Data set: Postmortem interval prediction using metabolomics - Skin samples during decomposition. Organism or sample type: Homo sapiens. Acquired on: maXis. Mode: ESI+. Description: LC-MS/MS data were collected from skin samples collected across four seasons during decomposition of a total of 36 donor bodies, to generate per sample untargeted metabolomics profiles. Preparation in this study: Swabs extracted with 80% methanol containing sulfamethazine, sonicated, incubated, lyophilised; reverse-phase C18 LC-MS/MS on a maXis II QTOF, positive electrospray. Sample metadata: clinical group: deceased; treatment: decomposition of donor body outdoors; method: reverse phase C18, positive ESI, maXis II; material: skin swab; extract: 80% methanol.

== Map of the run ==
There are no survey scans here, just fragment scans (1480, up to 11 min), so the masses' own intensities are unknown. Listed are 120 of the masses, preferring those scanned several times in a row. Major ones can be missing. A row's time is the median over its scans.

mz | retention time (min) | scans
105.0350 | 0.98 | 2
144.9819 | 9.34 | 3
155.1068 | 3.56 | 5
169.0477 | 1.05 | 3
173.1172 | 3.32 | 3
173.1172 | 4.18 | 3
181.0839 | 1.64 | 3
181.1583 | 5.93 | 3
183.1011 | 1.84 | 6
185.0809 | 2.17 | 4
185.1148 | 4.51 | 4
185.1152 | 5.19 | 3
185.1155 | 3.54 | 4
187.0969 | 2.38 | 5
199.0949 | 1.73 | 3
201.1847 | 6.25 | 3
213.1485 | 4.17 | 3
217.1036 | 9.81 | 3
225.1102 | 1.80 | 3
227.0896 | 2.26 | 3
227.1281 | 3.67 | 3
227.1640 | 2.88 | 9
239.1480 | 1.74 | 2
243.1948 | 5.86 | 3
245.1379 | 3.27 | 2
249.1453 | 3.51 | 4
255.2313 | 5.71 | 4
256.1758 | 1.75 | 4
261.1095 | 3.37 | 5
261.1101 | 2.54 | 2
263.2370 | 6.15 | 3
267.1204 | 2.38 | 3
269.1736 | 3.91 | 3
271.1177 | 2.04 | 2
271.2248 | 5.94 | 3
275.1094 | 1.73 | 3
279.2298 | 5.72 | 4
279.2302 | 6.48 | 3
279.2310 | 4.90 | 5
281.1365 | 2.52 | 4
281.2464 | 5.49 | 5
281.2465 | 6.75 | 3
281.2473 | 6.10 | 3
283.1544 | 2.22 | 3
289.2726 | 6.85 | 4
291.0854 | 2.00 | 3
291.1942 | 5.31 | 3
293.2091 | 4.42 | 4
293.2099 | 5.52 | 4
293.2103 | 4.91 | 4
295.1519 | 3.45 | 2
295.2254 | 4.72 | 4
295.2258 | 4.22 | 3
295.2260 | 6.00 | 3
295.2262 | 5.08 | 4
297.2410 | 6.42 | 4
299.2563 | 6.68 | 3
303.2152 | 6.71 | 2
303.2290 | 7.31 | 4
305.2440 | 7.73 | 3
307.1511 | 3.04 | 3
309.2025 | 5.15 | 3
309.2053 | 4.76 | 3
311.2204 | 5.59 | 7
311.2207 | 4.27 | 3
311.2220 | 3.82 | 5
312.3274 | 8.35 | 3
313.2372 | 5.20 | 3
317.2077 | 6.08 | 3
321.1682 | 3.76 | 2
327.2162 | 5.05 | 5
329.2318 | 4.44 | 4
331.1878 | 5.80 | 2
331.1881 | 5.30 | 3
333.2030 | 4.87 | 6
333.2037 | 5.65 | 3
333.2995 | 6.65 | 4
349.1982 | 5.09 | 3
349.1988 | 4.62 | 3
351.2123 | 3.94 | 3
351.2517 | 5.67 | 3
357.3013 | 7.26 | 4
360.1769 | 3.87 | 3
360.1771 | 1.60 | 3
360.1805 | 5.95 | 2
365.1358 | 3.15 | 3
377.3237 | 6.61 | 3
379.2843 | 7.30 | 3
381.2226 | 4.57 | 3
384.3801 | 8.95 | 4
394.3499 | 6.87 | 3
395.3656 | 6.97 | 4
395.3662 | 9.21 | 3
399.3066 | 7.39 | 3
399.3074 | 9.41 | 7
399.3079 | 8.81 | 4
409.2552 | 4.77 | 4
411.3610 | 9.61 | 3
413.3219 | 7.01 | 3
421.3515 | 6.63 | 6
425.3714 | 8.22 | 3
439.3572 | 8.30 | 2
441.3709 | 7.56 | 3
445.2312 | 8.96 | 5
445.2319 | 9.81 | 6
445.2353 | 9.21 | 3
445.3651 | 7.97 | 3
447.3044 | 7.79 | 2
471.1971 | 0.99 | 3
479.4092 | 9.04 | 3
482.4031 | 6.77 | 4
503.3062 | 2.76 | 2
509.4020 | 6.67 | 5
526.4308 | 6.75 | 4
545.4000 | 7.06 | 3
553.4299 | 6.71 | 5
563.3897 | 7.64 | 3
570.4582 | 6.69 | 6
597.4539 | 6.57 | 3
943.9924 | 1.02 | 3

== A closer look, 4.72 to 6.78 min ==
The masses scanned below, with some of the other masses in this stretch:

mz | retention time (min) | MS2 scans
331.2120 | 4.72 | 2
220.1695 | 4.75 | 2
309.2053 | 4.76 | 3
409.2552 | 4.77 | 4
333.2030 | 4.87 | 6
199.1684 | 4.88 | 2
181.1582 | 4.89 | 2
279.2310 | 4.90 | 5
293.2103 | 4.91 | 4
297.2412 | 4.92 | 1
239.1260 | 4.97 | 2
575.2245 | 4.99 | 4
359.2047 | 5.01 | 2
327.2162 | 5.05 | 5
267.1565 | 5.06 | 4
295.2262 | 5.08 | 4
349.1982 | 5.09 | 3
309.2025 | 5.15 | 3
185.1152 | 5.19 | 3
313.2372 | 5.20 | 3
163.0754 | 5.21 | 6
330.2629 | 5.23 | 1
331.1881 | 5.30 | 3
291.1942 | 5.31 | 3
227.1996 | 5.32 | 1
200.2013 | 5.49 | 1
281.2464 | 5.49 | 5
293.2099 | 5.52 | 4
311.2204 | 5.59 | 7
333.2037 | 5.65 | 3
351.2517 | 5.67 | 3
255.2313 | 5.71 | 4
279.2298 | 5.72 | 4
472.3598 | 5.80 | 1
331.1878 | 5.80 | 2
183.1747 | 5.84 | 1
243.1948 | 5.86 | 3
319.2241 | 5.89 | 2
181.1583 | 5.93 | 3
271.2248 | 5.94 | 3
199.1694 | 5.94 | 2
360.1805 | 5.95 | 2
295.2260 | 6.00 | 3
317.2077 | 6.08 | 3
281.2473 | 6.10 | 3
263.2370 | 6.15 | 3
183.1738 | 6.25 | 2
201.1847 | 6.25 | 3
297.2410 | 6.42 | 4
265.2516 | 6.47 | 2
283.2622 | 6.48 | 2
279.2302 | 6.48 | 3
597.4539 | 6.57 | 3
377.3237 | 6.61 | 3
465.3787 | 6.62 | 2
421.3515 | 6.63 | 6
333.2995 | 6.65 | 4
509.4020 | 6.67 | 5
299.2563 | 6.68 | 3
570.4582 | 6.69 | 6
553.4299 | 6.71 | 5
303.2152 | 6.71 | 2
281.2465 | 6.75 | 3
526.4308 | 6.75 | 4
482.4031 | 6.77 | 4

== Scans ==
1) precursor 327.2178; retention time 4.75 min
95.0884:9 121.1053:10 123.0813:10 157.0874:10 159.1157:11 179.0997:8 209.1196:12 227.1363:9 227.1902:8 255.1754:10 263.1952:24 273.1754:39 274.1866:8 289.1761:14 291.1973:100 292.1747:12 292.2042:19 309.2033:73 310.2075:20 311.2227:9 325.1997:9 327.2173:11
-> Losses from the precursor: 2 H2O to 291.1973. Ion C18H31O5+, likely [M+H]+ of C18H30O5; structure open. A better scan would help confirm this.

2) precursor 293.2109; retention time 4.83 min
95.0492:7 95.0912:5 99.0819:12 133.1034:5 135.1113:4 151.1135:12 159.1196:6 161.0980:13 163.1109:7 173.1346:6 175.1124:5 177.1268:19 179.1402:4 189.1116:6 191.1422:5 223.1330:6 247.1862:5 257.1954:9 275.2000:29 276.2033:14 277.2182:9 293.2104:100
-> Losses from the precursor: H2O to 275.2000. Composition C18H29O3+; not identified further.

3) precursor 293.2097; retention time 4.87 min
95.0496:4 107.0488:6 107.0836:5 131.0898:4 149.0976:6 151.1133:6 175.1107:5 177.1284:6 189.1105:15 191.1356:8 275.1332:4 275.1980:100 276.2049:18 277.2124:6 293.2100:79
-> Losses from the precursor: H2O to 275.1980. Ion C18H29O3+, likely [M+H]+ of C18H28O3; structure open.

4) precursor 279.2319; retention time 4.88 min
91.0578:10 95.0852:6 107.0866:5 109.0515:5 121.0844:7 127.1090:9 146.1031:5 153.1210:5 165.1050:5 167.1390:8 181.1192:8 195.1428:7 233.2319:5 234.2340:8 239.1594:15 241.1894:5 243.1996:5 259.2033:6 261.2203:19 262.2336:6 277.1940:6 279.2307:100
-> Losses from the precursor: H2O to 261.2203. Best ion formula, uncertain: C18H31O2+.

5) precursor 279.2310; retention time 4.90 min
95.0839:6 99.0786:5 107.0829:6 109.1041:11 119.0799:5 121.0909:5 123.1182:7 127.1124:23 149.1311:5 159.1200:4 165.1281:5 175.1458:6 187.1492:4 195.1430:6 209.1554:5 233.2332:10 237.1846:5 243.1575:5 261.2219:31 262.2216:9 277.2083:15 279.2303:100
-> Losses from the precursor: H2O to 261.2219, C3H6 to 237.1846. Best ion formula, uncertain: C18H31O2+.

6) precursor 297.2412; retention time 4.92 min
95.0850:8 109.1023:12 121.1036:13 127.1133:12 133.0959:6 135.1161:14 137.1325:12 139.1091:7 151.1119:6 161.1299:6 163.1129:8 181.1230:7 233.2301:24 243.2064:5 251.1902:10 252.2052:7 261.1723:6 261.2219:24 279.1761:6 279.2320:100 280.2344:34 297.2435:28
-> Composition C18H33O3+; not identified further.

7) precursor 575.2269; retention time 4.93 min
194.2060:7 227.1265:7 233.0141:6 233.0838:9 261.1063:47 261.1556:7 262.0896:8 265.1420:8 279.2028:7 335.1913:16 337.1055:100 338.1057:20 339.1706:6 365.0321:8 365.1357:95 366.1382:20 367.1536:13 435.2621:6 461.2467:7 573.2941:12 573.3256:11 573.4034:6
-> Ion C31H36NaO9+, likely [M+Na]+ of C31H36O9; structure open. A better scan would help confirm this.

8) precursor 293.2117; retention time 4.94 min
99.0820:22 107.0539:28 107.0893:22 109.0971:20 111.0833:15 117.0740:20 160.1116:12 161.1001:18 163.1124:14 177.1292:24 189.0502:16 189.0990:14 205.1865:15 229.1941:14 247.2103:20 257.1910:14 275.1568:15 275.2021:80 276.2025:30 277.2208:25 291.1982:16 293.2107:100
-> Losses from the precursor: H2O to 275.2021, 2 H2O to 257.1910. Best ion formula, uncertain: C18H29O3+. Much of the strong signal is not assigned to this ion.

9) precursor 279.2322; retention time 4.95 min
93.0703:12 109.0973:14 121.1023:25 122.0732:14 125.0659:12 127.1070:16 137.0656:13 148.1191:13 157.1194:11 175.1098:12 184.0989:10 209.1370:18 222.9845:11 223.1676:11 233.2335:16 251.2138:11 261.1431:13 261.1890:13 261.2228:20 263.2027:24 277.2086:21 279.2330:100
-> Losses from the precursor: H2O to 261.2228. Best ion formula, uncertain: C18H31O2+.

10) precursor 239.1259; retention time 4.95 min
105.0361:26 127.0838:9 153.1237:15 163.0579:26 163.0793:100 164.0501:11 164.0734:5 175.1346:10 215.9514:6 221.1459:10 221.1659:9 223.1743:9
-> Composition C13H19O4+; not identified further. A better scan would help confirm this. Much of the strong signal is not assigned to this ion.

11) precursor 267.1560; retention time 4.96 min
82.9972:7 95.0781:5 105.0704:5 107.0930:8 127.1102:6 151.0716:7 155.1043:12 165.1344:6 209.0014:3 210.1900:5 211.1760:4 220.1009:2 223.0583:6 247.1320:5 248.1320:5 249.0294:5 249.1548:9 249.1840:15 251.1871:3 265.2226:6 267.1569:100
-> Best ion formula, uncertain: C15H23O4+. A better scan would help confirm this.

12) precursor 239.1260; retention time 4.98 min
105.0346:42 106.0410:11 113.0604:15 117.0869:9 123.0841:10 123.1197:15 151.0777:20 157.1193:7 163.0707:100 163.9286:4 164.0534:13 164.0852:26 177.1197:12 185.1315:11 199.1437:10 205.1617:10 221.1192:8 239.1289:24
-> Composition C13H19O4+; not identified further. A better scan would help confirm this.

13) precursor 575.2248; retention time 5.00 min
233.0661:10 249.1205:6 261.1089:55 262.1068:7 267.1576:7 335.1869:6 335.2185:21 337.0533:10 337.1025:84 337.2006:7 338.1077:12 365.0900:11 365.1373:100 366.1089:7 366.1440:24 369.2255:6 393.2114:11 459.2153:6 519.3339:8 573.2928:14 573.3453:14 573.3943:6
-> Ion C31H36NaO9+, likely [M+Na]+ of C31H36O9; structure open. A better scan would help confirm this.

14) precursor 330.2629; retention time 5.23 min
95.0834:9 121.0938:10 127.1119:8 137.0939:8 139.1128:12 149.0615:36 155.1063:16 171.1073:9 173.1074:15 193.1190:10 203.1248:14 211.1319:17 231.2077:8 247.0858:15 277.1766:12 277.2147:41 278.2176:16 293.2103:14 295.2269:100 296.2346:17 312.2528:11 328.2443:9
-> Composition C18H36NO4+; not identified further.

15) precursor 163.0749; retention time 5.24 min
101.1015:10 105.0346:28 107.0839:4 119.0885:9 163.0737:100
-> Composition C10H11O2+; not identified further. May be an in-source fragment.

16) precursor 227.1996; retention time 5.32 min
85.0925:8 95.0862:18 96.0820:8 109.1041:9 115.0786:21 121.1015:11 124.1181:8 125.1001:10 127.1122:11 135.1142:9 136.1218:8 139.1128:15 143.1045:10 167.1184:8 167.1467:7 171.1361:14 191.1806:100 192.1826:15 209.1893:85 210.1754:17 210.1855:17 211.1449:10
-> Ion C14H27O2+, likely [M+H]+ of C14H26O2; structure open. Class: Lactones.
Ranked candidates for C14H26O2 [M+H]+:
- 24% delta-Tetradecalactone, CCCCCCCCCC1CCCC(=O)O1
- 9% gamma-Tetradecalactone, CCCCCCCCCCC1CCC(=O)O1
- 7% 5-(5-methylnonyl)oxolan-2-one, CCCCC(C)CCCCC1CCC(=O)O1
- 4% 10-pentyloxecan-2-one, CCCCCC1CCCCCCCC(=O)O1
- 56% other

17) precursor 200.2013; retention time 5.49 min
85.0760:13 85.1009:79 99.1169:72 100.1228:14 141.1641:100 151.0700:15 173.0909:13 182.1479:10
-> Composition C12H26NO+; not identified further.

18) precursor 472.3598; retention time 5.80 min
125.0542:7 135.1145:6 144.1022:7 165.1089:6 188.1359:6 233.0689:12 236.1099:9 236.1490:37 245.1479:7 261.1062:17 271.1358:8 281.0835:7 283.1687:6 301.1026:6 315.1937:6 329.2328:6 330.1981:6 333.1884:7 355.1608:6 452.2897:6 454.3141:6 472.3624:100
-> LDGTS 16:1, C26H49NO6, [M+H]+; lyso-DGTS or lyso-DGTA betaine lipid by its class-specific fragments.

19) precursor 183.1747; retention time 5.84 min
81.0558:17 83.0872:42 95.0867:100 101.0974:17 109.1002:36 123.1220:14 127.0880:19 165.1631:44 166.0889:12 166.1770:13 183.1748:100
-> Composition C12H23O+; not identified further.

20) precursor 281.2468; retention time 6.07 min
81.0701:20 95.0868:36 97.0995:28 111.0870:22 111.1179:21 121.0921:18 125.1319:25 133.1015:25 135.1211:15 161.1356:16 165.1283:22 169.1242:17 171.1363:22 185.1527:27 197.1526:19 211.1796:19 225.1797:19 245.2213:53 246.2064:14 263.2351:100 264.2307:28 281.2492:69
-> Composition C18H33O2+; not identified further.

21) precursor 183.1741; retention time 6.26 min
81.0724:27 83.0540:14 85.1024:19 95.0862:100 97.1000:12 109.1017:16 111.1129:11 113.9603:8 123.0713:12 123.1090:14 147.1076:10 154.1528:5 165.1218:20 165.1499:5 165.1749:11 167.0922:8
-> Ion C12H23O+, likely [M+H]+ of C12H22O; structure open.
Ranked candidates for C12H22O [M+H]+:
- 38% Geosmin, CC1CCCC2(C)CCCCC12O
- 6% 2,6,6-trimethyl-1-oxaspiro[4.5]decane, CC1CCC2(CCCCC2(C)C)O1
- 4% 8,8a-Dimethyl-2,3,4,4a,5,6,7,8-octahydro-1H-naphthalen-1-ol, CC1CCCC2CCCC(O)C12C
- 52% other

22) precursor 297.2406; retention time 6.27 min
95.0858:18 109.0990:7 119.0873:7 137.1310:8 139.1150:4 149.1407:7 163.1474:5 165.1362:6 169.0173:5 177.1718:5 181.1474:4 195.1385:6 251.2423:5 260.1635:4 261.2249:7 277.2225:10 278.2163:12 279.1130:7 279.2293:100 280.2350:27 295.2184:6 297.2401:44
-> Composition C18H33O3+; not identified further.

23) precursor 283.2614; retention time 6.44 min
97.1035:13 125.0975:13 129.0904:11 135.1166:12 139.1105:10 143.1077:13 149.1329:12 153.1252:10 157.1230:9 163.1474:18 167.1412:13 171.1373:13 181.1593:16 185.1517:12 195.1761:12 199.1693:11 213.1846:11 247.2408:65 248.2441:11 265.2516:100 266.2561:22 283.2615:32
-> Composition C18H35O2+; not identified further.

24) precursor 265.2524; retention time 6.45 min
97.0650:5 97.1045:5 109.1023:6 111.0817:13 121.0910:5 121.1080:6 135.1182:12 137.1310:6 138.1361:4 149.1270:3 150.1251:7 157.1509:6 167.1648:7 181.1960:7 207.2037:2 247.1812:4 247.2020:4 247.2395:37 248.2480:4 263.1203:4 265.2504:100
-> Composition C18H33O+; not identified further.

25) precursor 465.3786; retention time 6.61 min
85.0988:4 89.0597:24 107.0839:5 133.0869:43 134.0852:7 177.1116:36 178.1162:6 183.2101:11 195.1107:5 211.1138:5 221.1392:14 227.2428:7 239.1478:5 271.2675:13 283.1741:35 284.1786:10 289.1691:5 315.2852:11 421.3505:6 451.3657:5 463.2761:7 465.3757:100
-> Ion C25H53O7+, likely [M+H]+ of C25H52O7; structure open.
Ranked candidates for C25H52O7 [M+H]+:
- 34% CCCCCCCCCCCCCOCCOCCOCCOCCOCCOCCO
- 13% CC(C)CCCCCCCCCCOCCOCCOCCOCCOCCOCCO
- 53% other

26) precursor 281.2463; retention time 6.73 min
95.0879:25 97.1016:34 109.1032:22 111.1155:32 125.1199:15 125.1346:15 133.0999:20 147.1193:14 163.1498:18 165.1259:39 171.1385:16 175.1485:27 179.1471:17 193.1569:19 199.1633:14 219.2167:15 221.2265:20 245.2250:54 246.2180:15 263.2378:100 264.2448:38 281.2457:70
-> Composition C18H33O2+; not identified further.

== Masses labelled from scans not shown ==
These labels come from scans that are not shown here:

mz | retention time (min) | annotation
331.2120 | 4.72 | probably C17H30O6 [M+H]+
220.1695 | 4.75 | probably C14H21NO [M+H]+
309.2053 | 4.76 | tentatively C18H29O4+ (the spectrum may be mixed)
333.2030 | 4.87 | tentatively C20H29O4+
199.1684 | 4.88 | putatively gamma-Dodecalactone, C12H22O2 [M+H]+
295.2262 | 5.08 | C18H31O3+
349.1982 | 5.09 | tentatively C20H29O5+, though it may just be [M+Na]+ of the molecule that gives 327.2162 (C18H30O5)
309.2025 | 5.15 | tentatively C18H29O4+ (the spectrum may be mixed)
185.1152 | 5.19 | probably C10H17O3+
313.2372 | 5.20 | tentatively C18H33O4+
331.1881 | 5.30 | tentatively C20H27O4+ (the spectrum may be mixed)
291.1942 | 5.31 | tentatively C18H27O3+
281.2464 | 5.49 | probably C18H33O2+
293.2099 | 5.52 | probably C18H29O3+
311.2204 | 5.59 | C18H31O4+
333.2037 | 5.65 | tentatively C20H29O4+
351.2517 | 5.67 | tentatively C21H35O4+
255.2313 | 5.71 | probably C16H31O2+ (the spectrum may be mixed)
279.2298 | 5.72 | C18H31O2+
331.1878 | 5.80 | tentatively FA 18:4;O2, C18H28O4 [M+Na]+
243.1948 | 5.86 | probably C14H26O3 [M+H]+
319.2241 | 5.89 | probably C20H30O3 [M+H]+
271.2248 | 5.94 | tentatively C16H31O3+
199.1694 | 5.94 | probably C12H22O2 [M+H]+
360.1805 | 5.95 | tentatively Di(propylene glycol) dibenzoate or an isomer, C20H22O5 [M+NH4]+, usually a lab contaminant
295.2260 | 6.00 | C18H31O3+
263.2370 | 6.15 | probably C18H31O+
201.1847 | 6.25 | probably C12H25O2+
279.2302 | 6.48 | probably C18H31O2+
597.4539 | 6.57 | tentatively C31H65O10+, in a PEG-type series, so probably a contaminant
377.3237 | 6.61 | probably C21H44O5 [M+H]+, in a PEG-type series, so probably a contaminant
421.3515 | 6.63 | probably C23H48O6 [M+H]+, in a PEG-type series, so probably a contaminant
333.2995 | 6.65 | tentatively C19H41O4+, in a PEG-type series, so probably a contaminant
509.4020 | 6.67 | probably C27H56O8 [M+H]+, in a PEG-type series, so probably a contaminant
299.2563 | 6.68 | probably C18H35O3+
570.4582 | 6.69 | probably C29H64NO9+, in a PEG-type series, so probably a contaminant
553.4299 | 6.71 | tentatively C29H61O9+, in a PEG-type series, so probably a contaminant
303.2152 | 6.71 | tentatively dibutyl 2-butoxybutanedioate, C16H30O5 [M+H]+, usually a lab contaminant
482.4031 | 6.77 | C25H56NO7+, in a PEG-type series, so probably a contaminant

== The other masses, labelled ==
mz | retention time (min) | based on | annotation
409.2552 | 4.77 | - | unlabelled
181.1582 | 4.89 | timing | probably [M+H-H2O]+ of the molecule that gives 199.1684 (putatively gamma-Dodecalactone)
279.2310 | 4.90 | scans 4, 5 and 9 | tentatively C18H31O2+
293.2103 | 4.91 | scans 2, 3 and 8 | probably C18H28O3 [M+H]+
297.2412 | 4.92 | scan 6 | C18H33O3+
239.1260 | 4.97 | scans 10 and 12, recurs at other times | probably C13H19O4+ (the spectrum may be mixed) (perhaps background, or a peak's tail)
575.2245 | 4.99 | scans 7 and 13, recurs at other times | probably C31H36O9 [M+Na]+ (perhaps background, or a peak's tail)
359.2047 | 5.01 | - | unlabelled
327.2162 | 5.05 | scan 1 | probably C18H30O5 [M+H]+
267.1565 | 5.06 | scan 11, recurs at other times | tentatively C15H23O4+ (perhaps background, or a peak's tail)
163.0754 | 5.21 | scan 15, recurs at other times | C10H11O2+ (perhaps background, or a peak's tail)
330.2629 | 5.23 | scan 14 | C18H36NO4+
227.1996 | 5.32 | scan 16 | probably C14H26O2 [M+H]+
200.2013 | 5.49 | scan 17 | C12H26NO+
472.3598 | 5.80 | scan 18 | LDGTS 16:1, C26H49NO6 [M+H]+
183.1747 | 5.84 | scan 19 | C12H23O+
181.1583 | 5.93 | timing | probably [M+H-H2O]+ of the molecule that gives 199.1694 (C12H22O2)
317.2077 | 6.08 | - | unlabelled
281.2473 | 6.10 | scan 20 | C18H33O2+
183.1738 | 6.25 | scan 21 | probably C12H22O [M+H]+
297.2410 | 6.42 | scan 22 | C18H33O3+
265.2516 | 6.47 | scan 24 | C18H33O+
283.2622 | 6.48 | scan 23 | C18H35O2+
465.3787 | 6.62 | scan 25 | probably C25H52O7 [M+H]+, in a PEG-type series, so probably a contaminant
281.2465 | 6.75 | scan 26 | C18H33O2+
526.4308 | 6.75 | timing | probably [M+NH4]+ of the molecule that gives 509.4020 (C27H56O8), in a PEG-type series, so probably a contaminant

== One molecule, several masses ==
- At 4.88 min, 2 masses probably come from one molecule, putatively gamma-Dodecalactone (C12H22O2): 199.1684 [M+H]+ and 181.1582 [M+H-H2O]+.
- At 5.94 min, 2 masses probably come from one molecule, C12H22O2: 199.1694 [M+H]+ and 181.1583 [M+H-H2O]+.
- At 6.67 min, 2 masses probably come from one molecule, C27H56O8, in a PEG-type series, so probably a contaminant: 509.4020 [M+H]+ and 526.4308 [M+NH4]+.